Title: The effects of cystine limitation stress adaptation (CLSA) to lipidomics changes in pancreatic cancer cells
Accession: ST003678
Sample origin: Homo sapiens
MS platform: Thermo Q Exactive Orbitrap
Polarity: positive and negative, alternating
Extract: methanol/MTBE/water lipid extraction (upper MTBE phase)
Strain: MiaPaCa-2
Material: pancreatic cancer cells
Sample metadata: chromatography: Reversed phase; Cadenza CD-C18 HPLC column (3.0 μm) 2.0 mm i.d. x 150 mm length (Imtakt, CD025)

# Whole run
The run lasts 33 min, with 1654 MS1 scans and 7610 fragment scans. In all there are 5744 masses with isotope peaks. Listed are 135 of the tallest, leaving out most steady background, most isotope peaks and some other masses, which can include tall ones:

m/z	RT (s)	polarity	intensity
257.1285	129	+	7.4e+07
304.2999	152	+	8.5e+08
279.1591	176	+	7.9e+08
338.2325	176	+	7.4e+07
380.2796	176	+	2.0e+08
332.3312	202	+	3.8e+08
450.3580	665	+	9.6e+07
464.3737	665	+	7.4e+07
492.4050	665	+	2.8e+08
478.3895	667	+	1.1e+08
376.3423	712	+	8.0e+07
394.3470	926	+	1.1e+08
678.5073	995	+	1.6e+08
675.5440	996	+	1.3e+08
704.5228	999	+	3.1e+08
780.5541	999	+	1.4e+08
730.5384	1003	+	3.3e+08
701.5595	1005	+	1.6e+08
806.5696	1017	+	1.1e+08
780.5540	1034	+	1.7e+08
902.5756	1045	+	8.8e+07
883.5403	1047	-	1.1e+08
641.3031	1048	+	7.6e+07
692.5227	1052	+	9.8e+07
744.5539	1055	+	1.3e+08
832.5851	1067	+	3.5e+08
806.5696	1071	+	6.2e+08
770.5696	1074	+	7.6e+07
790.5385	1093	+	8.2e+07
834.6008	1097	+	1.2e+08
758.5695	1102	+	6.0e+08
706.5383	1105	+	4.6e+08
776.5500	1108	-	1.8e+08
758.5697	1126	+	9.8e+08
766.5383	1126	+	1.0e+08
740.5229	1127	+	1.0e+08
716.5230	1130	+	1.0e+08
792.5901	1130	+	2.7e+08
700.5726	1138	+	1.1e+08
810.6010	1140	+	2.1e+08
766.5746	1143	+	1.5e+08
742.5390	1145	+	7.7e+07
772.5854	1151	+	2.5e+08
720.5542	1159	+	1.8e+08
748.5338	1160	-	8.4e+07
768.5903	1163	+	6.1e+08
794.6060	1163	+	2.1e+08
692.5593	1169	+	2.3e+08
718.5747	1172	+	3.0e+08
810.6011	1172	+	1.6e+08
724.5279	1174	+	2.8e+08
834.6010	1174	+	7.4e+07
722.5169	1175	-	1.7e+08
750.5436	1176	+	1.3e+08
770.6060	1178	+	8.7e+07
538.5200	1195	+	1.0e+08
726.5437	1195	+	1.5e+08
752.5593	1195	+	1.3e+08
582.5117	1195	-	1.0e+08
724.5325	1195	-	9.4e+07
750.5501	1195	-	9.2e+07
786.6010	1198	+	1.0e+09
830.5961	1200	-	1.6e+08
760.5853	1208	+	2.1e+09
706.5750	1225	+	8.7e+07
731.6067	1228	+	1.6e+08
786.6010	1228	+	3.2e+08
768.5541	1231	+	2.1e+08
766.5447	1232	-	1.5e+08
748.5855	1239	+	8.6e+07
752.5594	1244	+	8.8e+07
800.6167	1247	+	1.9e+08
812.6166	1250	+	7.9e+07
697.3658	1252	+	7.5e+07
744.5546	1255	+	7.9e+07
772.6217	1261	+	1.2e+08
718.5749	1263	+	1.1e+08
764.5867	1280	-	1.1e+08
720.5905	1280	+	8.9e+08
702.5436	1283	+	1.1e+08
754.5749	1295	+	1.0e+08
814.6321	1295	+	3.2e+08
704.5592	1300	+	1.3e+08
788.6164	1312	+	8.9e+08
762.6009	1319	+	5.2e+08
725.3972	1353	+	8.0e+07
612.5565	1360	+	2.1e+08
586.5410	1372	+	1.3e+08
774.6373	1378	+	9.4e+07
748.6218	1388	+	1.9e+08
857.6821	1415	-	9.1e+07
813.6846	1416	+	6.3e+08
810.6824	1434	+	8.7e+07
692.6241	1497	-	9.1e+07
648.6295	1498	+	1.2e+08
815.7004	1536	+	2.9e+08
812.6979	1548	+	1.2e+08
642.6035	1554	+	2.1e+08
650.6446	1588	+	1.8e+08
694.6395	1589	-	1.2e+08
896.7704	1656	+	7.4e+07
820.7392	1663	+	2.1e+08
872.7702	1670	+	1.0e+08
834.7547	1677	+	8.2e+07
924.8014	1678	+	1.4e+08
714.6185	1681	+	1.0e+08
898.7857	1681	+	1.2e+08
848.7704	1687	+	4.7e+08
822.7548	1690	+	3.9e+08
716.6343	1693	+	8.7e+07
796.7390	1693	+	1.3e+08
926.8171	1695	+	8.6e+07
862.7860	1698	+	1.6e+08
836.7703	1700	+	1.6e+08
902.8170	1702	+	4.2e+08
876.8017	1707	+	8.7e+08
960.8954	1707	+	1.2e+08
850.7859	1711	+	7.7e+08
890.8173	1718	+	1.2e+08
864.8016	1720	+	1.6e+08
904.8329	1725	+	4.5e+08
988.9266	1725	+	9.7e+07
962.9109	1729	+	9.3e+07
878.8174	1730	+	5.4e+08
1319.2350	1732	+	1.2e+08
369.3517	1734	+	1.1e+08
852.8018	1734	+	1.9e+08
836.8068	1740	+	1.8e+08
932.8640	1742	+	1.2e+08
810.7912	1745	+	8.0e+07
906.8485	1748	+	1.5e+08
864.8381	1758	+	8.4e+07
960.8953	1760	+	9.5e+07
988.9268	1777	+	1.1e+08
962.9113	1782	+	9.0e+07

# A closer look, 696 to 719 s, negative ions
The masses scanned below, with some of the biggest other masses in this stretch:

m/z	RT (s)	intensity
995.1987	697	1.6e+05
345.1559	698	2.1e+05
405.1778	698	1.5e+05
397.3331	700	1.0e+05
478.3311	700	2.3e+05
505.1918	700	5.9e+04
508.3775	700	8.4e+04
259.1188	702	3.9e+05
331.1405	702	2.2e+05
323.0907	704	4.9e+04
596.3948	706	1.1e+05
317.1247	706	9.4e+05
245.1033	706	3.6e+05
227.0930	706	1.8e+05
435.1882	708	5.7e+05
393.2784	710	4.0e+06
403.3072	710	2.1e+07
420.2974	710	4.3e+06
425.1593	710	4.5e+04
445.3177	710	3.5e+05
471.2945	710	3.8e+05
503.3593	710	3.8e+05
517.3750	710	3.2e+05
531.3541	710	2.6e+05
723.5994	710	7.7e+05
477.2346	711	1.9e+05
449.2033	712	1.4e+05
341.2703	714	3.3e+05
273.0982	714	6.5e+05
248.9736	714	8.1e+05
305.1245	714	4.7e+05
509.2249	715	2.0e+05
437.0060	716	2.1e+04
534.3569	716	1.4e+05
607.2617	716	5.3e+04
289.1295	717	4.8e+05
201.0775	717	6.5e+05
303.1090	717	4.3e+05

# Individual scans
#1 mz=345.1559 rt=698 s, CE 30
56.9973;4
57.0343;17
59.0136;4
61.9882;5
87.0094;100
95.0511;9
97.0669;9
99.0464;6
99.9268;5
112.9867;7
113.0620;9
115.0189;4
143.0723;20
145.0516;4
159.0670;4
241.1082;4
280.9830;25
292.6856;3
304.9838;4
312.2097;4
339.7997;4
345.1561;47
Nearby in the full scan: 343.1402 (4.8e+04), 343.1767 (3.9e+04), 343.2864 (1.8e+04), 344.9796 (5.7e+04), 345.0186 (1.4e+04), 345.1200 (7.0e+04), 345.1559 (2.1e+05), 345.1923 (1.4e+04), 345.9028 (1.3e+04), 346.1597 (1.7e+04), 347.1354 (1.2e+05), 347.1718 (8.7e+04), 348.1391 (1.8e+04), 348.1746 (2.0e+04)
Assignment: Best ion formula, uncertain: C16H25O8-. The call may need more than this one scan.
Peak assignments: 57.0343 C3H5O- | 59.0136 C2H3O2- | 87.0094 C3H3O3- | 95.0511 C6H7O- | 97.0669 C6H9O- | 143.0723 C7H11O3- | 145.0516 C6H9O4- | 159.0670 C7H11O4- | 345.1561 C16H25O8- (precursor)

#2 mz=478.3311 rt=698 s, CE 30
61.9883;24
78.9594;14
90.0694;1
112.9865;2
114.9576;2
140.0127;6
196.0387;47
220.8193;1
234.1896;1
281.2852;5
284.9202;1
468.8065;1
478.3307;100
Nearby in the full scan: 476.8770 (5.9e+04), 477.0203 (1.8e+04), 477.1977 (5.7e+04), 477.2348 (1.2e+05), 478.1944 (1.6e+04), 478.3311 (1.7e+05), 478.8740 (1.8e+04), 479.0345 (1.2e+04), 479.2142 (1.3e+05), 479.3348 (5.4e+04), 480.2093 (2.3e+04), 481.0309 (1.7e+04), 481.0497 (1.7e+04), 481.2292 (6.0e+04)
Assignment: The ion is C24H49NO6P-.
Peak assignments: 78.9594 O3P- | 140.0127 C2H7NO4P- | 196.0387 C5H11NO5P- | 281.2852 C19H37O- | 478.3307 C24H49NO6P- (precursor)

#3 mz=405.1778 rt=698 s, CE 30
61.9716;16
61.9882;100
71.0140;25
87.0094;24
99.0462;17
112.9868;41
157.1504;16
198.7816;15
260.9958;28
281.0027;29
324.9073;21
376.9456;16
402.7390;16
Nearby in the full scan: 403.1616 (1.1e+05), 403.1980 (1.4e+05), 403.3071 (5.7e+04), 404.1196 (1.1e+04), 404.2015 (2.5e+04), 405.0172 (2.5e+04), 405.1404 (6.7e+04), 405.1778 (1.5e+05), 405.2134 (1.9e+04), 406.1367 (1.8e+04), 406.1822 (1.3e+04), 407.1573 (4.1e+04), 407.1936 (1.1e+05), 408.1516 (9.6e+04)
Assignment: Small ions: 87.0094 C3H3O3-, 71.0140 C3H3O2-.

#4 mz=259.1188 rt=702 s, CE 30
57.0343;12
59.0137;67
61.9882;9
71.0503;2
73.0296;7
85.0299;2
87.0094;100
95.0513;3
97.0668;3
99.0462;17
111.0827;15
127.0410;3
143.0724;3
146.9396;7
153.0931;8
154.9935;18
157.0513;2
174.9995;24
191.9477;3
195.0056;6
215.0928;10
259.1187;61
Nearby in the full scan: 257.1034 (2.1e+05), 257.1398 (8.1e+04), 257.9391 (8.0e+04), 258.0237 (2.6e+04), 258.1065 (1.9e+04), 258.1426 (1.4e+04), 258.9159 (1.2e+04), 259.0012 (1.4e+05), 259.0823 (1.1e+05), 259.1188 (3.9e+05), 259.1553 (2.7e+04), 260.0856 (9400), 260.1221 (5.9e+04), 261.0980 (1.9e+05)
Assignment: Best ion formula, uncertain: C12H19O6-.
Peak assignments: 57.0343 C3H5O- | 59.0137 C2H3O2- | 73.0296 C3H5O2- | 87.0094 C3H3O3- | 99.0462 C5H7O2- | 153.0931 C9H13O2- | 215.0928 C10H15O5- (loss of C2H4O) | 259.1187 C12H19O6- (precursor)

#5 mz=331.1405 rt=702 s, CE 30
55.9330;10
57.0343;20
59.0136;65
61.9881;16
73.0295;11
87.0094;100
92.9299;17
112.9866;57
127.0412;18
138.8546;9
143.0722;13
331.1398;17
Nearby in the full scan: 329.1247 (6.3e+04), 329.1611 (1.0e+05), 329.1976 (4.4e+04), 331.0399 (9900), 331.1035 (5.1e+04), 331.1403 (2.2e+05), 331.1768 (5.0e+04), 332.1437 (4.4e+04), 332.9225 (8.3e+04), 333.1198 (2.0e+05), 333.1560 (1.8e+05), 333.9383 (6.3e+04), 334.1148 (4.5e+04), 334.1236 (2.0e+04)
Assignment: Small ions: 143.0722 C7H11O3-, 87.0094 C3H3O3-, 73.0295 C3H5O2-, 59.0136 C2H3O2-, 57.0343 C3H5O-.

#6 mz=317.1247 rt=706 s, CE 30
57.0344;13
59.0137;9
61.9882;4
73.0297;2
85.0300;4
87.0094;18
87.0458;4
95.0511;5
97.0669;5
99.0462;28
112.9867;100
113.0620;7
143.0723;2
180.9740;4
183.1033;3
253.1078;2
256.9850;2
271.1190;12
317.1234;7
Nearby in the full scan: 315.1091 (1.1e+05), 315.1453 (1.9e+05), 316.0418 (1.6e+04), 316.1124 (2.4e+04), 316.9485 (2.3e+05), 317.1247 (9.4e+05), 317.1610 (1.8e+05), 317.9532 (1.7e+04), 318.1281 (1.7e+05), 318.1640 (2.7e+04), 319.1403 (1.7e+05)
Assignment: Best ion formula, uncertain: C14H21O8-. The call may need more than this one scan.

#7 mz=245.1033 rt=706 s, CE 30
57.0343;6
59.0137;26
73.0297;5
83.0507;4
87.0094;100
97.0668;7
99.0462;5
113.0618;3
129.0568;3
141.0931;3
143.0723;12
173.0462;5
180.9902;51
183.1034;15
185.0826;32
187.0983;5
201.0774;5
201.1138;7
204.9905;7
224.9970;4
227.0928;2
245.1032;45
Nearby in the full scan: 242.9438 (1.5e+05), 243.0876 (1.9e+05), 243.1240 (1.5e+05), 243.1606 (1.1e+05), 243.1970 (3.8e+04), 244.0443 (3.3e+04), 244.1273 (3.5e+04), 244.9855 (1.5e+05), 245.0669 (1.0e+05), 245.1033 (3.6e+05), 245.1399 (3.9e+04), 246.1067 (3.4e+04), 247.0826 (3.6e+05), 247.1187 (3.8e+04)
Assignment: The ion is C11H17O6-.
Peak assignments: 57.0343 C3H5O- | 59.0137 C2H3O2- | 73.0297 C3H5O2- | 83.0507 C5H7O- | 87.0094 C3H3O3- | 97.0668 C6H9O- | 99.0462 C5H7O2- | 143.0723 C7H11O3- | 173.0462 C7H9O5- (loss of C4H8O) | 183.1034 C10H15O3- (loss of CH2O3) | 185.0826 C9H13O4- (loss of C2H4O2) | 187.0983 C9H15O4- (loss of C2H2O2) | 201.0774 C9H13O5- (loss of C2H4O) | 201.1138 C10H17O4- (loss of CO2) | 245.1032 C11H17O6- (precursor)

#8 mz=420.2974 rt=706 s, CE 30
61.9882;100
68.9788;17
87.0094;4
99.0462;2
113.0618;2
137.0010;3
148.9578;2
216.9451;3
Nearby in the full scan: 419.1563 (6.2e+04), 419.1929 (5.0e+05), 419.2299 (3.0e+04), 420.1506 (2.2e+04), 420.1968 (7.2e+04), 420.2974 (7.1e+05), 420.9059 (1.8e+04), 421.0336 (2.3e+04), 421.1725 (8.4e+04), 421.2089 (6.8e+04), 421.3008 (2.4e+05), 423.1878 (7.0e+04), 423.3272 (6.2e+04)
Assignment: Formula candidates: C21H42NO7- 0.80.

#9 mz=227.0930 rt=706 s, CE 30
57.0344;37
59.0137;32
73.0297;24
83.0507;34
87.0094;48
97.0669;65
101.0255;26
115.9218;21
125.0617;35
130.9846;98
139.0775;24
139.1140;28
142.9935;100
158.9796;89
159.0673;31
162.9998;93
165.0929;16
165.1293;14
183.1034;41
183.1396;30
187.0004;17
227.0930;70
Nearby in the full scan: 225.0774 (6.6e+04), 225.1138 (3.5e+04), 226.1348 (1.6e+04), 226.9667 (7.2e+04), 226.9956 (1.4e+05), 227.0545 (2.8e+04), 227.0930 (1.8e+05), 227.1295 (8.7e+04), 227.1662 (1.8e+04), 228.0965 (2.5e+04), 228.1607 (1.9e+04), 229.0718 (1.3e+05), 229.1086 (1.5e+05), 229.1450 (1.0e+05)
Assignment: Best ion formula, uncertain: C11H15O5-. Another ion of the same compound would help confirm this. The spectrum may be mixed.

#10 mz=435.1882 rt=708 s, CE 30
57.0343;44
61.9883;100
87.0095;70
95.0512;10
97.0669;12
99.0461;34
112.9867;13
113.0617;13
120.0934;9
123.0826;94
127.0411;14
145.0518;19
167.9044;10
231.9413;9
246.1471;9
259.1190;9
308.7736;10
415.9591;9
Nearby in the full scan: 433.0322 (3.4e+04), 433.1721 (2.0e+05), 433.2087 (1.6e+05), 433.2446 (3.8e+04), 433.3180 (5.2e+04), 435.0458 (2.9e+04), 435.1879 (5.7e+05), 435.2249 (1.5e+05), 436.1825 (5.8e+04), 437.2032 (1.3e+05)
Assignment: Small ions: 87.0095 C3H3O3-, 57.0343 C3H5O-.

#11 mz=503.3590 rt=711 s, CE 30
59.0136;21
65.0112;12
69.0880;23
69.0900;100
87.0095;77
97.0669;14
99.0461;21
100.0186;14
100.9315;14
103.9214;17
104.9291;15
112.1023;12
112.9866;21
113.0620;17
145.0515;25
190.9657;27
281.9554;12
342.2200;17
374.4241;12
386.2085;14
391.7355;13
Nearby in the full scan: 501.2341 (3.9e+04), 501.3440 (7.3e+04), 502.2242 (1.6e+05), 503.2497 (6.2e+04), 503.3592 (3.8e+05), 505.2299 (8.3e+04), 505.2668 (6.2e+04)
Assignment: Small ions: 87.0095 C3H3O3-, 59.0136 C2H3O2-.

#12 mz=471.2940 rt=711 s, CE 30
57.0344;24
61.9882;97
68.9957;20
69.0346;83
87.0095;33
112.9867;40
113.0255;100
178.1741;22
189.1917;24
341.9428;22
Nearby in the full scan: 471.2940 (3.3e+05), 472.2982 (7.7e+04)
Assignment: Small ions: 87.0095 C3H3O3-, 69.0346 C4H5O-, 57.0344 C3H5O-.

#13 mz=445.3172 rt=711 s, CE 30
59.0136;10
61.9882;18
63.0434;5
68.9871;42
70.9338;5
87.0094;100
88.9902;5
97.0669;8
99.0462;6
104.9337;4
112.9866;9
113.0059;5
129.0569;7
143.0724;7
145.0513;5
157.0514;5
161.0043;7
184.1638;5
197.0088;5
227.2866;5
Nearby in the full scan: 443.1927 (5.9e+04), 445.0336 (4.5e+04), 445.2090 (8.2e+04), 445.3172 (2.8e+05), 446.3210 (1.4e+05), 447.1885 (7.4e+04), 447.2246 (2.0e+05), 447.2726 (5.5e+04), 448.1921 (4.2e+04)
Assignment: Small ions: 87.0094 C3H3O3-, 59.0136 C2H3O2-.

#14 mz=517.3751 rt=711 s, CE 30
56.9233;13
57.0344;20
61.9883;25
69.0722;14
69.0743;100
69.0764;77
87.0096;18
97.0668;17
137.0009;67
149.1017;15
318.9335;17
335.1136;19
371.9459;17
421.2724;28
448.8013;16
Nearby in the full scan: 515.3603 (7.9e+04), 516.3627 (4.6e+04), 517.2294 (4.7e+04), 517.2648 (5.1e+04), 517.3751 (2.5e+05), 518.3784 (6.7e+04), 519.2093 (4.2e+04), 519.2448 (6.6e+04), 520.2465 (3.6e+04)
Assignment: Small ions: 87.0096 C3H3O3-, 57.0344 C3H5O-.

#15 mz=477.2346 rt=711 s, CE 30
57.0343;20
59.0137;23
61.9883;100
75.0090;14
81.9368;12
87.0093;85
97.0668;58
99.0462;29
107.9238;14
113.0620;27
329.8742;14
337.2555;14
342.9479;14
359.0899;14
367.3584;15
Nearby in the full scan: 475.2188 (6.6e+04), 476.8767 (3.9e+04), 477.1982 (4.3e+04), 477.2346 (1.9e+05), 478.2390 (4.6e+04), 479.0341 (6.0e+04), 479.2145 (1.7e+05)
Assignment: Best ion formula, uncertain: C22H37O11-. The call may need more than this one scan.
Peak assignments: 57.0343 C3H5O- | 59.0137 C2H3O2- | 75.0090 C2H3O3- | 87.0093 C3H3O3- | 97.0668 C6H9O- | 99.0462 C5H7O2-

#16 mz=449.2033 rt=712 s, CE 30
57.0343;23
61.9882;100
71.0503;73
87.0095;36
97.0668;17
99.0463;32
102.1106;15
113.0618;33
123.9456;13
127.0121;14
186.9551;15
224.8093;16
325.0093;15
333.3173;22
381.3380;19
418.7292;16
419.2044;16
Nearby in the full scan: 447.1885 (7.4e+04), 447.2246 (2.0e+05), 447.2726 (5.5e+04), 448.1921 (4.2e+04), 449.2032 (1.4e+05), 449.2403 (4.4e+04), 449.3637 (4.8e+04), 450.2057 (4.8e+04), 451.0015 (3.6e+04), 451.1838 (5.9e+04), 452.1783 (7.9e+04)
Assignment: Best ion formula, uncertain: C20H33O11-. Another ion of the same compound would help confirm this. Some main peaks are unassigned, so the spectrum may be mixed.

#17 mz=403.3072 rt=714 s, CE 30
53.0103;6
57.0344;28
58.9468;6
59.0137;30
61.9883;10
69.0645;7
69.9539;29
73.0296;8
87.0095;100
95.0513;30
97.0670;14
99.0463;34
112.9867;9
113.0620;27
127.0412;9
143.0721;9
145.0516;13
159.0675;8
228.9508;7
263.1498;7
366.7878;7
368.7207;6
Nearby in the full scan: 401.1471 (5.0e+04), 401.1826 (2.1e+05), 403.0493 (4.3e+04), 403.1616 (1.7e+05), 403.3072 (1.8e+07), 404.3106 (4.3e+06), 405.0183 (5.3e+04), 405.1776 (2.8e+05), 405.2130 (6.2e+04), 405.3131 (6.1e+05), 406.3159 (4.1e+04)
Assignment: Small ions: 143.0721 C7H11O3-, 87.0095 C3H3O3-, 73.0296 C3H5O2-, 59.0137 C2H3O2-, 57.0344 C3H5O-.

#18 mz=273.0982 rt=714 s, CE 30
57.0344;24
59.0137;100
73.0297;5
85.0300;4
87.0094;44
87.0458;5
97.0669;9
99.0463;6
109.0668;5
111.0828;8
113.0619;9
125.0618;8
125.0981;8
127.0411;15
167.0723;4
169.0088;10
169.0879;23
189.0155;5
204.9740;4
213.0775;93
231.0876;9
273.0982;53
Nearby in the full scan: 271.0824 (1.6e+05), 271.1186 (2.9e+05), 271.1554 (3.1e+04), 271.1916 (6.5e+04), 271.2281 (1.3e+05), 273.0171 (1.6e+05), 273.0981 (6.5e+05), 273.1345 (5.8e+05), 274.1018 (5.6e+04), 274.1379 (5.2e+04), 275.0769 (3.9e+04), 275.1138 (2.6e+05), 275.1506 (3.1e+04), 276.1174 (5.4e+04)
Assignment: The ion is C12H17O7-.
Peak assignments: 57.0344 C3H5O- | 59.0137 C2H3O2- | 73.0297 C3H5O2- | 85.0300 C4H5O2- | 87.0094 C3H3O3- | 87.0458 C4H7O2- | 97.0669 C6H9O- | 109.0668 C7H9O- | 113.0619 C6H9O2- | 125.0618 C7H9O2- | 125.0981 C8H13O- | 127.0411 C6H7O3- | 167.0723 C9H11O3- | 169.0879 C9H13O3- | 213.0775 C10H13O5- (loss of C2H4O2) | 231.0876 C10H15O6- (loss of C2H2O) | 273.0982 C12H17O7- (precursor)

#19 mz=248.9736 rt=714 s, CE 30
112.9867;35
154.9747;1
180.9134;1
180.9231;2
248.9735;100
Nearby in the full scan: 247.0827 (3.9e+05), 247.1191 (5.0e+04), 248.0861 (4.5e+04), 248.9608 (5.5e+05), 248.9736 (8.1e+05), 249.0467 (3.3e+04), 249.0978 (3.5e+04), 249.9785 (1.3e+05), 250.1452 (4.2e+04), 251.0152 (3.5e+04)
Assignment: Likely inorganic or metal-containing ion. This scan alone may not settle the call.

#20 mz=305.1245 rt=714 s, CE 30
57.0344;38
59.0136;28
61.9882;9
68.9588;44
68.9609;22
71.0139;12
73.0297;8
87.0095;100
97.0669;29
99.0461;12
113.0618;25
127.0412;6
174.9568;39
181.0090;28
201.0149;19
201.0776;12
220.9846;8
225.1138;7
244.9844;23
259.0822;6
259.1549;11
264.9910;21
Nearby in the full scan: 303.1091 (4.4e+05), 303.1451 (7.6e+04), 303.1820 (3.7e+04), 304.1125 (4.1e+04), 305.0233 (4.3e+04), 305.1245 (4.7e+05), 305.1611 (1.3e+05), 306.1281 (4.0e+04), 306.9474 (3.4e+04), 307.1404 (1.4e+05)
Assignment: Best ion formula, uncertain: C13H21O8-. Another ion of the same compound would help confirm this.
Peak assignments: 57.0344 C3H5O- | 59.0136 C2H3O2- | 71.0139 C3H3O2- | 73.0297 C3H5O2- | 87.0095 C3H3O3- | 97.0669 C6H9O- | 99.0461 C5H7O2- | 113.0618 C6H9O2- | 127.0412 C6H7O3- | 201.0776 C9H13O5- | 225.1138 C12H17O4- (loss of CH4O4) | 259.0822 C11H15O7- (loss of C2H6O)

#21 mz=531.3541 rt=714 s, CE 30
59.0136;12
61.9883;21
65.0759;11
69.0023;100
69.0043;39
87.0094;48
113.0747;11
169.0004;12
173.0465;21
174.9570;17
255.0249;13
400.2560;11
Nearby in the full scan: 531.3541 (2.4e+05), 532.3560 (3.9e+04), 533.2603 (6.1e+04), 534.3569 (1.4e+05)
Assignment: Small ions: 87.0094 C3H3O3-, 59.0136 C2H3O2-.

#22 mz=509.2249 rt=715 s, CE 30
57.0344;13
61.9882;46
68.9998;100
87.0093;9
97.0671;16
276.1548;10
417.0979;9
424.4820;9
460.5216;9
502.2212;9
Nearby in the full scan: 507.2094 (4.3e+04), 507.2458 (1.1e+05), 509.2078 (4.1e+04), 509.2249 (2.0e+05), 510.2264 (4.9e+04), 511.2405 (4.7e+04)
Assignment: Small ions: 87.0093 C3H3O3-, 57.0344 C3H5O-.

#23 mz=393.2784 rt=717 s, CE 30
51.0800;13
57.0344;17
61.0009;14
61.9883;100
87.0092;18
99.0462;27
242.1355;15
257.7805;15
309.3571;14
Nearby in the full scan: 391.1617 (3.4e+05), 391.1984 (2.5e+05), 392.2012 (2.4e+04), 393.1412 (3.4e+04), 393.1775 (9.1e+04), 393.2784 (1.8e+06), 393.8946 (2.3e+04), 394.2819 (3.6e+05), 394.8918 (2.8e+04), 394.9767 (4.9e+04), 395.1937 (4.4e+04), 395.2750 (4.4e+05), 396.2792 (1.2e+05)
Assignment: Small ions: 87.0092 C3H3O3-, 57.0344 C3H5O-. Formula candidates: C19H41N2O4S- 0.21.

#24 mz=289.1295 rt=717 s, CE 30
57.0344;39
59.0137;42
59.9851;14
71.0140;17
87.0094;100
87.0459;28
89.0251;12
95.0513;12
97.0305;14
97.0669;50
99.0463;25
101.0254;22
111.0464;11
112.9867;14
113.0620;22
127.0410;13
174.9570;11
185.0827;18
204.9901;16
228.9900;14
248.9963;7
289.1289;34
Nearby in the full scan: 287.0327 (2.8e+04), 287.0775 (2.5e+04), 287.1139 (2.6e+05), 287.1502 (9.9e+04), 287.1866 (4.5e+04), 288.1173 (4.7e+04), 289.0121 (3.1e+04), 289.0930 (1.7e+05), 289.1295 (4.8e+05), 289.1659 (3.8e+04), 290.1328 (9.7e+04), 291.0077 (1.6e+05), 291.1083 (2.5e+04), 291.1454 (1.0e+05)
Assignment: Best ion formula, uncertain: C13H21O7-.
Peak assignments: 57.0344 C3H5O- | 59.0137 C2H3O2- | 71.0140 C3H3O2- | 87.0094 C3H3O3- | 87.0459 C4H7O2- | 89.0251 C3H5O3- | 95.0513 C6H7O- | 97.0305 C5H5O2- | 97.0669 C6H9O- | 101.0254 C4H5O3- | 127.0410 C6H7O3- | 185.0827 C9H13O4- | 289.1289 C13H21O7- (precursor)

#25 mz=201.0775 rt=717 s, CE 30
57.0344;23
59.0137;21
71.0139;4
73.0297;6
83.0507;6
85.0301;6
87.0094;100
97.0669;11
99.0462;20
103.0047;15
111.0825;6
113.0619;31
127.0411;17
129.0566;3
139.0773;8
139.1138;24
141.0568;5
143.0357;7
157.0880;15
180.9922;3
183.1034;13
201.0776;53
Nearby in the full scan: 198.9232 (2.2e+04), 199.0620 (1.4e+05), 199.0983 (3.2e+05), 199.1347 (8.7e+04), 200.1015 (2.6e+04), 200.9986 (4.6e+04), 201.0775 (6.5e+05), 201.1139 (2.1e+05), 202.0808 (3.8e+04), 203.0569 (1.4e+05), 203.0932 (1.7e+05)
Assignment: Best ion formula, uncertain: C9H13O5-.
Peak assignments: 57.0344 C3H5O- | 59.0137 C2H3O2- | 71.0139 C3H3O2- | 73.0297 C3H5O2- | 83.0507 C5H7O- | 85.0301 C4H5O2- | 87.0094 C3H3O3- | 97.0669 C6H9O- | 99.0462 C5H7O2- | 103.0047 C3H3O4- (loss of C6H10O) | 111.0825 C7H11O- (loss of C2H2O4) | 113.0619 C6H9O2- (loss of C3H4O3) | 127.0411 C6H7O3- (loss of C3H6O2) | 139.0773 C8H11O2- (loss of CH2O3) | 141.0568 C7H9O3- (loss of C2H4O2) | 143.0357 C6H7O4- (loss of C3H6O) | 157.0880 C8H13O3- (loss of CO2) | 201.0776 C9H13O5- (precursor)

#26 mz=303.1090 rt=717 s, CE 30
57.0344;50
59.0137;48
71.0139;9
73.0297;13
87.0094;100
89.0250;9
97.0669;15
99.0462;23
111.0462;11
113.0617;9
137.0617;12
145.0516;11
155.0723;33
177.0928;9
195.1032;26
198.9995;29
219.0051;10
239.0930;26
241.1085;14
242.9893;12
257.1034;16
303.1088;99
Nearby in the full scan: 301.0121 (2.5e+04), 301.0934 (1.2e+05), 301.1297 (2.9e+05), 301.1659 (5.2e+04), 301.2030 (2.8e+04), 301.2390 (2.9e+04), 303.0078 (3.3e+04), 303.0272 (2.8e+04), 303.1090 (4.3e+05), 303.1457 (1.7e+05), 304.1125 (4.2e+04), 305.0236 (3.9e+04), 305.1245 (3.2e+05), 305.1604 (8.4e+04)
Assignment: The ion is C13H19O8-.
Peak assignments: 57.0344 C3H5O- | 59.0137 C2H3O2- | 71.0139 C3H3O2- | 73.0297 C3H5O2- | 87.0094 C3H3O3- | 89.0250 C3H5O3- | 97.0669 C6H9O- | 99.0462 C5H7O2- | 111.0462 C6H7O2- | 113.0617 C6H9O2- | 137.0617 C8H9O2- | 145.0516 C6H9O4- | 155.0723 C8H11O3- | 177.0928 C11H13O2- | 195.1032 C11H15O3- | 239.0930 C12H15O5- (loss of CH2O2 + H2O) | 241.1085 C12H17O5- (loss of CH2O3) | 257.1034 C12H17O6- (loss of CH2O2) | 303.1088 C13H19O8- (precursor)

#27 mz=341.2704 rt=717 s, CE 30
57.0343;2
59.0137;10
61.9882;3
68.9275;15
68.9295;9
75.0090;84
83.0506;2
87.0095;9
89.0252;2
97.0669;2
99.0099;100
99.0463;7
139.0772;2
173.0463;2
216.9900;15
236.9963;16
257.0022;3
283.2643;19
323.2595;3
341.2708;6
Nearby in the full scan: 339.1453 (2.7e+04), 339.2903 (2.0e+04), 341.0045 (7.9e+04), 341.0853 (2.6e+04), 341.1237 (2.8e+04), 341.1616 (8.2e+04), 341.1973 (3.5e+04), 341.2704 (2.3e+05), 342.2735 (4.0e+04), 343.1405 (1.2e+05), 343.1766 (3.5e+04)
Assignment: Best ion formula, uncertain: C20H37O4-. The spectrum may be mixed.
Peak assignments: 59.0137 C2H3O2- | 75.0090 C2H3O3- | 87.0095 C3H3O3- | 99.0099 C4H3O3- | 283.2643 C18H35O2- (loss of C2H2O2) | 341.2708 C20H37O4- (precursor)

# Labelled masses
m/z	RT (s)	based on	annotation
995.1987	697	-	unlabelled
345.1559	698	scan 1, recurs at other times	tentatively C16H25O8- (perhaps background, or a peak's tail)
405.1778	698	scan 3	unlabelled
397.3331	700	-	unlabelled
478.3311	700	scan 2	C24H49NO6P-
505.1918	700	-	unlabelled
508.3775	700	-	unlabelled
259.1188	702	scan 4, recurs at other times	tentatively C12H19O6- (perhaps background, or a peak's tail)
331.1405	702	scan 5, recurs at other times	unlabelled (perhaps background, or a peak's tail)
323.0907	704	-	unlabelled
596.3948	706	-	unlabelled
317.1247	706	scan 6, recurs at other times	tentatively C14H21O8- (perhaps background, or a peak's tail)
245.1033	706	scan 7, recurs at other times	C11H17O6- (perhaps background, or a peak's tail)
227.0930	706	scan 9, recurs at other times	tentatively C11H15O5- (the spectrum may be mixed) (perhaps background, or a peak's tail)
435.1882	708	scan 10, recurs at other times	unlabelled (perhaps background, or a peak's tail)
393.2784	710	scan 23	unlabelled
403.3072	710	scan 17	unlabelled
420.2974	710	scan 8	unlabelled
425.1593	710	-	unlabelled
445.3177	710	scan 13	unlabelled
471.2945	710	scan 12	unlabelled
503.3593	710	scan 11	unlabelled
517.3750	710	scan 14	unlabelled
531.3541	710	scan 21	unlabelled
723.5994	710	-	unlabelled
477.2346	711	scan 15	tentatively C22H37O11-
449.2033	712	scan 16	tentatively C20H33O11- (the spectrum may be mixed)
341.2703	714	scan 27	tentatively C20H37O4- (the spectrum may be mixed)
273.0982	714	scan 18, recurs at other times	C12H17O7- (perhaps background, or a peak's tail)
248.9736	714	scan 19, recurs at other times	probably an inorganic or metal-containing ion (perhaps background, or a peak's tail)
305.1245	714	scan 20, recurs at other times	tentatively C13H21O8- (perhaps background, or a peak's tail)
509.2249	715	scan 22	unlabelled
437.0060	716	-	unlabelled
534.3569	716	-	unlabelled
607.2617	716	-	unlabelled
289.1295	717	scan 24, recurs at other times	tentatively C13H21O7- (perhaps background, or a peak's tail)
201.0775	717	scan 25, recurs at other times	tentatively C9H13O5- (perhaps background, or a peak's tail)
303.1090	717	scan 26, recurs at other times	C13H19O8- (perhaps background, or a peak's tail)